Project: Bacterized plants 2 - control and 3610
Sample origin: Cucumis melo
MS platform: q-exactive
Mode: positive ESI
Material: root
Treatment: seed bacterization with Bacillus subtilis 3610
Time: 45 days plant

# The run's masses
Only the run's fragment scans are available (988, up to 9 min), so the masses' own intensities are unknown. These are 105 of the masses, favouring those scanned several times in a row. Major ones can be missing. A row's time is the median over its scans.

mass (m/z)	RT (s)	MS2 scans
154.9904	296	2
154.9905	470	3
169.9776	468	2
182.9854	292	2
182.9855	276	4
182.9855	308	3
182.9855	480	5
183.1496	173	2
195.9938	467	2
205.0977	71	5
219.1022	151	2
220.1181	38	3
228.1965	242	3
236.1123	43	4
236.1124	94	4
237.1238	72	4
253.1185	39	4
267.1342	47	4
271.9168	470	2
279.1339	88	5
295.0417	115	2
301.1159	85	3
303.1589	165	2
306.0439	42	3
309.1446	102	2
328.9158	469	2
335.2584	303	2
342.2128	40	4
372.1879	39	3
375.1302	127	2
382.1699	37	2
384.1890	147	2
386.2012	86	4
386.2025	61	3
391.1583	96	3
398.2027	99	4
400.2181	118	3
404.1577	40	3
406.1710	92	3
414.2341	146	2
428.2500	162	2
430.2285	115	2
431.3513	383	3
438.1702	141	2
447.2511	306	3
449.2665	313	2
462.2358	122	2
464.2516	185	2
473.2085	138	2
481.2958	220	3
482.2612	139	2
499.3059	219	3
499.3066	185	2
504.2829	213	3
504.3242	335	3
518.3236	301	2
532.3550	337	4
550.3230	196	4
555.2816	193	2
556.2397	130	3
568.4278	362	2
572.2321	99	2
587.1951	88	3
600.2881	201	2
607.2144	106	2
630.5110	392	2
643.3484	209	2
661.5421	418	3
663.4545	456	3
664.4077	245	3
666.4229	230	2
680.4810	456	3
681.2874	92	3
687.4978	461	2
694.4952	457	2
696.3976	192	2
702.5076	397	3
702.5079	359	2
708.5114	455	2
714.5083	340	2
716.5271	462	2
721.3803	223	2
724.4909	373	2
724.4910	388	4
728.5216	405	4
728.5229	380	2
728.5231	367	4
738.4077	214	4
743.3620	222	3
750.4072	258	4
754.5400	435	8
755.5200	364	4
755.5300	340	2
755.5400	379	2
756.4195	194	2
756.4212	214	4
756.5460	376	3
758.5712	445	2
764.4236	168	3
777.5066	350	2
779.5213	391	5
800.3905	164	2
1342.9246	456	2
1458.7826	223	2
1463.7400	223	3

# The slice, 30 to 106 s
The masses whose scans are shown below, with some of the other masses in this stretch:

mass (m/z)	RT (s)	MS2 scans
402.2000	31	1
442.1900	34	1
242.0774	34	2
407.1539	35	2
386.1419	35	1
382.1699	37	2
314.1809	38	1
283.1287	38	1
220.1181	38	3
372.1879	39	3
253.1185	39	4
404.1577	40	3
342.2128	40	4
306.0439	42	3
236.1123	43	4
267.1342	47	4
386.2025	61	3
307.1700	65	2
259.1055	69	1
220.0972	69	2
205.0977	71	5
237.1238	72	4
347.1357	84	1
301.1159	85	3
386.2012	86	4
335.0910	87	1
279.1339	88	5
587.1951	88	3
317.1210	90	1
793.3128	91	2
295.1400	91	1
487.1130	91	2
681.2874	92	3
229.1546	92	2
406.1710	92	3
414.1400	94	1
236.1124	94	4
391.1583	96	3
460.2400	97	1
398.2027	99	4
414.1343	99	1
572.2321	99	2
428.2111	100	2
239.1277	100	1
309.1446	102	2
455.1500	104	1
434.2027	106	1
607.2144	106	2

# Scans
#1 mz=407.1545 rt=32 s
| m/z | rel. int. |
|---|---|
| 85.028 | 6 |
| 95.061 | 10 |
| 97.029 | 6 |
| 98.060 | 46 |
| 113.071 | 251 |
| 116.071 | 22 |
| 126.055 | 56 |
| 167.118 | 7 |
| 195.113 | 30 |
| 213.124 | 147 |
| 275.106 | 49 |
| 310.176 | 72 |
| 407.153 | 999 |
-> Ion formula probably C15H28NaO11+. Another ion of the same compound would help confirm this.

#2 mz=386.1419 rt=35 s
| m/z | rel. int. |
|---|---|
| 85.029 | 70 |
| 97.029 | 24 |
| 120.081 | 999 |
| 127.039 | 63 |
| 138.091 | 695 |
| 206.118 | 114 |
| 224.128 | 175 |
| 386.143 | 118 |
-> Small ions: 138.091 C8H12NO+, 127.039 C6H7O3+, 120.081 C8H10N+, 85.029 C4H5O2+. Ranked ion formulas (unconfirmed): C15H25NNaO9+, score 0.24.

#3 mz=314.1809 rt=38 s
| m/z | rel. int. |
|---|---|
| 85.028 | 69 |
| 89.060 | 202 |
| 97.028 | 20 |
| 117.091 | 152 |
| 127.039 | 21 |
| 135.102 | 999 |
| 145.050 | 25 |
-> Ion formula probably C12H28NO8+.
Peaks:
- 135.102: C6H15O3+ (C6H13NO5 lost)
- 117.091: C6H13O2+ (C6H15NO6 lost)
- 89.060: C4H9O2+
- 85.028: C4H5O2+

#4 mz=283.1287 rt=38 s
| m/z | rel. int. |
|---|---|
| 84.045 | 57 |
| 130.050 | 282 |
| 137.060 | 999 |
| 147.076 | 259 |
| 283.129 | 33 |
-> Ion C13H19N2O5+, likely [M+H]+ of C13H18N2O5; structure open. Class: Carboxylic acids and derivatives.
Peaks:
- 283.129: C13H19N2O5+ precursor
- 147.076: C5H11N2O3+ (C8H8O2 lost)
- 137.060: C8H9O2+ (C5H10N2O3 lost)
- 130.050: C5H8NO3+ (C8H11NO2 lost)
- 84.045: C4H6NO+ (C9H13NO4 lost)
Candidates for C13H18N2O5 [M+H]+, with the chance of each:
- COc1cc(CNC(CCC(N)=O)C(=O)O)ccc1O: 0.13
- COc1cc(CNC(=O)CCC(N)C(=O)O)ccc1O (in silico): 0.06
- not listed: 0.81

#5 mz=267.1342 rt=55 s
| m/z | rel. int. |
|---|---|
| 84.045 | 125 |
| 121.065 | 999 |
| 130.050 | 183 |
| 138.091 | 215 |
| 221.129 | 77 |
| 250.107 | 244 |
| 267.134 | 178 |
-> [M+H]+ of C13H18N2O4, probably gamma-glutamyltyramine, NC(CCC(=O)NCCc1ccc(O)cc1)C(=O)O. Class: Carboxylic acids and derivatives.
Peaks:
- 267.134: C13H19N2O4+ precursor
- 250.107: C13H16NO4+ (NH3 lost)
- 221.129: C12H17N2O2+ (CH2O2 lost)
- 138.091: C8H12NO+ (piece *NCCc1ccc(O)cc1)
- 130.050: C5H8NO3+ (piece *C(=O)CCC(N)C(=O)O)
- 121.065: C8H9O+ (piece *CCc1ccc(O)cc1)
- 84.045: C4H6NO+ (C9H13NO3 lost)
Candidates for C13H18N2O4 [M+H]+, with the chance of each:
- gamma-glutamyltyramine, NC(CCC(=O)NCCc1ccc(O)cc1)C(=O)O: 0.72
- NC(=O)CCC(NCCc1ccc(O)cc1)C(=O)O: 0.03
- not listed: 0.25

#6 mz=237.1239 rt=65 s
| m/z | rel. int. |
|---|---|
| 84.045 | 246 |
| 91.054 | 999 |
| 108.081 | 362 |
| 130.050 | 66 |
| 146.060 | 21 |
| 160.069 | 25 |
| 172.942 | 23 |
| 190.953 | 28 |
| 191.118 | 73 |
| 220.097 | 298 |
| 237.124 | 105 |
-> Ion C12H17N2O3+, likely [M+H]+ of C12H16N2O3; structure open. Class: Carboxylic acids and derivatives.
Peaks:
- 237.124: C12H17N2O3+ precursor
- 220.097: C12H14NO3+ (NH3 lost)
- 191.118: C11H15N2O+ (CH2O2 lost)
- 130.050: C5H8NO3+ (C7H9N lost)
- 108.081: C7H10N+ (C5H7NO3 lost)
- 91.054: C7H7+ (C5H10N2O3 lost)
- 84.045: C4H6NO+ (C8H11NO2 lost)
Candidates for C12H16N2O3 [M+H]+, with the chance of each:
- 2-amino-5-(benzylamino)-5-oxopentanoic acid, NC(CCC(=O)NCc1ccccc1)C(=O)O (in silico): 0.22
- not listed: 0.78

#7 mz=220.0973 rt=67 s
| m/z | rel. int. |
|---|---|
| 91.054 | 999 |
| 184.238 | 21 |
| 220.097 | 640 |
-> Appears at about the same time as scan 6, and the two masses fit one molecule, C12H16N2O3, as [M+H]+ there and [M+H-NH3]+ here. So this ion is probably C12H14NO3+.
Peaks:
- 220.097: C12H14NO3+ precursor
- 91.054: C7H7+ (C5H7NO3 lost)

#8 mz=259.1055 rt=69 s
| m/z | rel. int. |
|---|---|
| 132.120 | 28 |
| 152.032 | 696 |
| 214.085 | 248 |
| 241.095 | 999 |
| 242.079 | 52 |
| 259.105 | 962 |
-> Elutes with scan 6, and the two masses fit one molecule, C12H16N2O3, as [M+H]+ there and [M+Na]+ here. The ion is then C12H16N2NaO3+.
Peaks:
- 259.105: C12H16N2NaO3+ precursor
- 242.079: C12H13NNaO3+ (NH3 lost)
- 241.095: C12H14N2NaO2+ (H2O lost)
- 214.085: C11H13NNaO2+ (CH3NO lost)
- 152.032: C5H7NNaO3+ (C7H9N lost)
Candidates for C12H16N2O3 [M+Na]+, with the chance of each:
- 2-amino-5-(benzylamino)-5-oxopentanoic acid, NC(CCC(=O)NCc1ccccc1)C(=O)O (in silico): 0.13
- 2-amino-5-(4-methylanilino)-5-oxopentanoic acid, Cc1ccc(NC(=O)CCC(N)C(=O)O)cc1: 0.12
- not listed: 0.75

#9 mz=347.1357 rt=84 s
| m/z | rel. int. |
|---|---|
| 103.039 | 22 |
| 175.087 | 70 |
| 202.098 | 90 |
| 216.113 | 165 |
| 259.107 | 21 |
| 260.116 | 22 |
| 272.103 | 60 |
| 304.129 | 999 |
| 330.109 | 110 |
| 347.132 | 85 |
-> Composition C16H19N4O5+; not identified further.
Peaks:
- 347.132: C16H19N4O5+ precursor
- 330.109: C16H16N3O5+ (NH3 lost)
- 304.129: C15H18N3O4+ (HNCO lost)
- 272.103: C14H14N3O3+ (C2H5NO2 lost)
- 216.113: C12H14N3O+ (C4H5NO4 lost)
- 202.098: C11H12N3O+ (C5H7NO4 lost)
- 175.087: C10H11N2O+ (C6H8N2O4 lost)

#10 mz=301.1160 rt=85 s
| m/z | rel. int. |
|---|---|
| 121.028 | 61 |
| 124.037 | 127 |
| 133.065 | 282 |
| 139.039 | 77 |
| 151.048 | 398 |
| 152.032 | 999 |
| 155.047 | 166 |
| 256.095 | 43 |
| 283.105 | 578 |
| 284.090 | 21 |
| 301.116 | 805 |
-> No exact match. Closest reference: a known compound, COc1cc(CNC(CCC(N)=O)C(=O)O)cc(OC)c1O ([M+Na]+ 335.1214), shifted by -34.0055 (-H2O2). That gives C14H18N2O4 ([M+Na]+). The formula is firmer than the structure.
Peaks:
- 301.116: C14H18N2NaO4+ precursor
- 284.090: C14H15NNaO4+ (NH3 lost)
- 283.105: C14H16N2NaO3+ (H2O lost)
- 155.047: C9H8NaO+ (C5H10N2O3 lost)
- 152.032: C5H7NNaO3+ (C9H11NO lost)
- 151.048: C5H8N2NaO2+ (C9H10O2 lost)
- 133.065: C9H9O+ (C5H9N2NaO3 lost)
- 124.037: C4H7NNaO2+ (C10H11NO2 lost)

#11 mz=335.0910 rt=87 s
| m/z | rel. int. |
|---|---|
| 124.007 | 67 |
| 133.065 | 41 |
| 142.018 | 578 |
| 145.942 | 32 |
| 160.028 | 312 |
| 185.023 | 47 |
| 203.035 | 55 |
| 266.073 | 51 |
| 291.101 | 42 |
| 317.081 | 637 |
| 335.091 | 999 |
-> Losses from the precursor: H2O to 317.081. Ranked ion formulas (unconfirmed): C15H16ClN4O3+, score 0.22; C14H16N4O4P+, score 0.09.

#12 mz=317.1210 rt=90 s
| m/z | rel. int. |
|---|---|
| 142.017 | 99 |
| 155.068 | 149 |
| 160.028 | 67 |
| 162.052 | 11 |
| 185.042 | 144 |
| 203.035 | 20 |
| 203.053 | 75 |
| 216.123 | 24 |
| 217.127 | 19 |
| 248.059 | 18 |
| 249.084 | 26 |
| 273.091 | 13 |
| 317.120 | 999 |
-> Ion C12H22NaO8+, likely [M+Na]+ of C12H22O8; structure open.
Peaks:
- 317.120: C12H22NaO8+ precursor
- 203.053: C6H12NaO6+ (C6H10O2 lost)
- 185.042: C6H10NaO5+ (C6H12O3 lost)
- 155.068: C6H12NaO3+ (C6H10O5 lost)

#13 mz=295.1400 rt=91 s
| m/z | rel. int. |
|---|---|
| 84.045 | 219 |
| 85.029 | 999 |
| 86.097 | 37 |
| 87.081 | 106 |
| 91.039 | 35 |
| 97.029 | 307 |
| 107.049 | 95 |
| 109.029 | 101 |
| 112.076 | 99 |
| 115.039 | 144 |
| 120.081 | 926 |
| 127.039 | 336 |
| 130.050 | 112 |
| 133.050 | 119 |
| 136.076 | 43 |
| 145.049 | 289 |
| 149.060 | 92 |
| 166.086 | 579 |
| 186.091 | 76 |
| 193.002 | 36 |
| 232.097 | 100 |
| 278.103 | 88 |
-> Appears at about the same time as scan 12, and together they fit one molecule, C12H22O8, as [M+Na]+ there and [M+H]+ here. From this scan alone: Small ions: 133.050 C5H9O4+, 130.050 C5H8NO3+, 120.081 C8H10N+, 115.039 C5H7O3+, 109.029 C6H5O2+, 107.049 C7H7O+, 97.029 C5H5O2+, 87.081 C5H11O+, 85.029 C4H5O2+, 84.045 C4H6NO+. Ranked ion formulas (unconfirmed): C13H19N4O4+, score 0.38.

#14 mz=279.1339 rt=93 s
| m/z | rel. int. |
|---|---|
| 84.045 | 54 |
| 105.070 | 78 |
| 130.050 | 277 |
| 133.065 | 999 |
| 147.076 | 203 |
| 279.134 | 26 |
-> Appears at about the same time as scan 10, and the two masses fit one molecule, C14H18N2O4, as [M+Na]+ there and [M+H]+ here. The ion is then C14H19N2O4+.
Peaks:
- 279.134: C14H19N2O4+ precursor
- 147.076: C5H11N2O3+ (C9H8O lost)
- 133.065: C9H9O+ (C5H10N2O3 lost)
- 130.050: C5H8NO3+ (C9H11NO lost)
- 105.070: C8H9+ (C6H10N2O4 lost)
- 84.045: C4H6NO+ (C10H13NO3 lost)

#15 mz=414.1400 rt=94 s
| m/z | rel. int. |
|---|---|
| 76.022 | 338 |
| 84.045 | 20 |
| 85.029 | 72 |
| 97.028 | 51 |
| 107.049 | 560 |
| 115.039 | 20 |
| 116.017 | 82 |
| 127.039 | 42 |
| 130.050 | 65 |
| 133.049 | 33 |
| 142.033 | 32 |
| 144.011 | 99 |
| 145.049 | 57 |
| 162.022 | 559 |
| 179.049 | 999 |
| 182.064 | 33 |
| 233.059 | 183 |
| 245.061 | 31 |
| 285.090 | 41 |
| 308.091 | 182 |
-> Small ions: 130.050 C5H8NO3+, 107.049 C7H7O+, 97.028 C5H5O2+, 85.029 C4H5O2+. Ranked ion formulas (unconfirmed): C19H28NO5S2+, score 0.13.

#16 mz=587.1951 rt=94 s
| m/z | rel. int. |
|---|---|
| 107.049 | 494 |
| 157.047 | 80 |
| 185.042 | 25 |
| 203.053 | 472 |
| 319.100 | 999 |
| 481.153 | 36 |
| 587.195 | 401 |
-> Ion C24H36NaO15+, likely [M+Na]+ of C24H36O15; structure open. Class: Fatty Acyls.
Peaks:
- 587.195: C24H36NaO15+ precursor
- 319.100: C11H20NaO9+
- 203.053: C6H12NaO6+
- 157.047: C5H10NaO4+
- 107.049: C7H7O+
Candidates for C24H36O15 [M+Na]+, with the chance of each:
- CC(C)(OC1OC(CO)C(O)C(O)C1O)C(O)C(=O)OCc1ccc(OC2OC(CO)C(O)C(O)C2O)cc1: 0.45
- CC(C)(O)C(OC1OC(CO)C(O)C(O)C1O)C(=O)OCc1ccc(OC2OC(CO)C(O)C(O)C2O)cc1 (in silico): 0.03
- not listed: 0.52

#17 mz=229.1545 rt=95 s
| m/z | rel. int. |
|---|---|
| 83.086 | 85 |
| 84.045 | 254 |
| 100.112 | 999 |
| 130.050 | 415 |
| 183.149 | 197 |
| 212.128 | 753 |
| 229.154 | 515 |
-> Ion C11H21N2O3+, likely [M+H]+ of C11H20N2O3; structure open. Class: Carboxylic acids and derivatives.
Peaks:
- 229.154: C11H21N2O3+ precursor
- 212.128: C11H18NO3+ (NH3 lost)
- 183.149: C10H19N2O+ (CH2O2 lost)
- 130.050: C5H8NO3+ (C6H13N lost)
- 100.112: C6H14N+ (C5H7NO3 lost)
- 84.045: C4H6NO+ (C7H15NO2 lost)
- 83.086: C6H11+ (C5H10N2O3 lost)
Candidates for C11H20N2O3 [M+H]+, with the chance of each:
- 2-amino-5-(cyclohexylamino)-5-oxopentanoic acid, NC(CCC(=O)NC1CCCCC1)C(=O)O: 0.49
- not listed: 0.51

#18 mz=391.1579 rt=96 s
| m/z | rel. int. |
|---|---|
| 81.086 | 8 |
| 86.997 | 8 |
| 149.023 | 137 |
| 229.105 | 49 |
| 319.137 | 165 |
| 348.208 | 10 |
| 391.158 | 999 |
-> Ion C15H28NaO10+, likely [M+Na]+ of C15H28O10; structure open. Another ion of the same compound would help confirm this.
Peaks:
- 391.158: C15H28NaO10+ precursor
- 319.137: C12H24NaO8+ (C3H4O2 lost)
- 229.105: C9H18NaO5+ (C6H10O5 lost)
- 149.023: C8H5O3+

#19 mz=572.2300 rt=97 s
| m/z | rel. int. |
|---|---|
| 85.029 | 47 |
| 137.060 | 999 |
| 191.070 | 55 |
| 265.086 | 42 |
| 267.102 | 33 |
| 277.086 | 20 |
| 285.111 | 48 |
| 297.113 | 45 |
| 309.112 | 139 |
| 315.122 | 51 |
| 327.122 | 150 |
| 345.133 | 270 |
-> Ranked ion formulas (unconfirmed): C33H34NO8+, score 0.20.

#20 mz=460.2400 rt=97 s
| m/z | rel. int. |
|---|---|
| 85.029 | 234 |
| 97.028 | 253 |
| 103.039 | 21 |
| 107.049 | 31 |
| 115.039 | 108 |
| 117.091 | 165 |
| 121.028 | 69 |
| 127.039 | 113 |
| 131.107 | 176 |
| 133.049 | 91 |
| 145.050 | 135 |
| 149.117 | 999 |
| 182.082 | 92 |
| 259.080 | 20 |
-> Ion C18H38NO12+, likely [M+NH4]+ of C18H34O12; structure open.
Peaks:
- 182.082: C9H12NO3+
- 149.117: C7H17O3+
- 145.050: C6H9O4+
- 133.049: C5H9O4+
- 131.107: C7H15O2+
- 127.039: C6H7O3+
- 121.028: C7H5O2+
- 117.091: C6H13O2+
- 115.039: C5H7O3+
- 97.028: C5H5O2+
- 85.029: C4H5O2+

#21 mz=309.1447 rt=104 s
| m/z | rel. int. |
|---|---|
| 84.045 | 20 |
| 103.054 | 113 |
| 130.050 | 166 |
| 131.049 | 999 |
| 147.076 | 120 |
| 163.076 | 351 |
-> Level 2: C15H20N2O5 | [M+H]+ | COc1cc(C=CCNC(CCC(N)=O)C(=O)O)ccc1O.
Peaks:
- 163.076: C10H11O2+ (piece *CC=Cc1ccc(O)c(OC)c1)
- 147.076: C5H11N2O3+ (piece *NC(CCC(N)=O)C(=O)O)
- 131.049: C9H7O+ (C6H14N2O4 lost)
- 130.050: C5H8NO3+ (piece *C(CCC(N)=O)C(=O)O)
- 103.054: C8H7+
- 84.045: C4H6NO+

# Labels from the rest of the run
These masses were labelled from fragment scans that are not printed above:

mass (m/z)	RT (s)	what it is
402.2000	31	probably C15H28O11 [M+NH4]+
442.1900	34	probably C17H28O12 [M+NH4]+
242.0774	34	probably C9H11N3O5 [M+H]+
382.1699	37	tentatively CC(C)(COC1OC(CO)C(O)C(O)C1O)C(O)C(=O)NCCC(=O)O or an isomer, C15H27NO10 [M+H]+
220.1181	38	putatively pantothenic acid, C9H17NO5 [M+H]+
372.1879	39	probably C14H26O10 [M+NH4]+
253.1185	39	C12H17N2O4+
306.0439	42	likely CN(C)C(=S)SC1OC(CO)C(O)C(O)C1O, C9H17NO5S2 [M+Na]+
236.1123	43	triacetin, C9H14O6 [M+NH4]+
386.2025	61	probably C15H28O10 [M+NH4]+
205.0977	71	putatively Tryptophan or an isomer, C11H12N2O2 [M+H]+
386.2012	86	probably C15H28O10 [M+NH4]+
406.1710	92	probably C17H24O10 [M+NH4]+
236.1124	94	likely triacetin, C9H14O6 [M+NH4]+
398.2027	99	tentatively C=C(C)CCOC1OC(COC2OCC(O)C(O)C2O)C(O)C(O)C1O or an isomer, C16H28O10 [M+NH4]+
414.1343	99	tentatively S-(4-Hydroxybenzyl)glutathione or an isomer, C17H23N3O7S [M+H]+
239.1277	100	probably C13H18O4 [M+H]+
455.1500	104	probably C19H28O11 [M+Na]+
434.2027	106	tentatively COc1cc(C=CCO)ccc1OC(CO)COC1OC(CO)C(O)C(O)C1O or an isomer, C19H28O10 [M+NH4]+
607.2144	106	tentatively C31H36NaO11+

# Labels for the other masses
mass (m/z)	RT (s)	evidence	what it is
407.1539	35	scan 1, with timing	probably [M+Na]+ of the molecule that gives 402.2000 (C15H28O11)
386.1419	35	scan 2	unknown
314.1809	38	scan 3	tentatively C12H28NO8+
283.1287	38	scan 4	probably C13H18N2O5 [M+H]+
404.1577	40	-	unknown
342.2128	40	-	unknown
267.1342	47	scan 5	likely gamma-glutamyltyramine, C13H18N2O4 [M+H]+
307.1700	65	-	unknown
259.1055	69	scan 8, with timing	probably [M+Na]+ of the molecule that gives 237.1238 (C12H16N2O3)
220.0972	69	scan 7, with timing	probably [M+H-NH3]+ of the molecule that gives 237.1238 (C12H16N2O3)
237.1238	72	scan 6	probably C12H16N2O3 [M+H]+
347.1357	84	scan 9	C16H19N4O5+
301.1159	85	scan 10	probably C14H18N2O4 [M+Na]+
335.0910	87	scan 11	unknown
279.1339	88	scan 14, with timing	probably [M+H]+ of the molecule that gives 301.1159 (C14H18N2O4)
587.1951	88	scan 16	probably C24H36O15 [M+Na]+
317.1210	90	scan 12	probably C12H22O8 [M+Na]+
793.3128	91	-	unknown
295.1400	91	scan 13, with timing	probably [M+H]+ of the molecule that gives 317.1210 (C12H22O8)
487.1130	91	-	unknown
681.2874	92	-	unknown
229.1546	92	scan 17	probably C11H20N2O3 [M+H]+
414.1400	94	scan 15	unknown
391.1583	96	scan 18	probably C15H28O10 [M+Na]+
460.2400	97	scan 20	probably C18H34O12 [M+NH4]+
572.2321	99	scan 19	unknown
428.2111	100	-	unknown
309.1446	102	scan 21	putatively COc1cc(C=CCNC(CCC(N)=O)C(=O)O)ccc1O, C15H20N2O5 [M+H]+

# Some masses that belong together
- At 31 s, 2 masses probably come from one molecule, C15H28O11: 402.2000 [M+NH4]+ and 407.1539 [M+Na]+.
- At 72 s, 3 masses probably come from one molecule, C12H16N2O3: 237.1238 [M+H]+, 259.1055 [M+Na]+ and 220.0972 [M+H-NH3]+.
- At 85 s, 2 masses probably come from one molecule, C14H18N2O4: 301.1159 [M+Na]+ and 279.1339 [M+H]+.
- At 90 s, 2 masses probably come from one molecule, C12H22O8: 317.1210 [M+Na]+ and 295.1400 [M+H]+.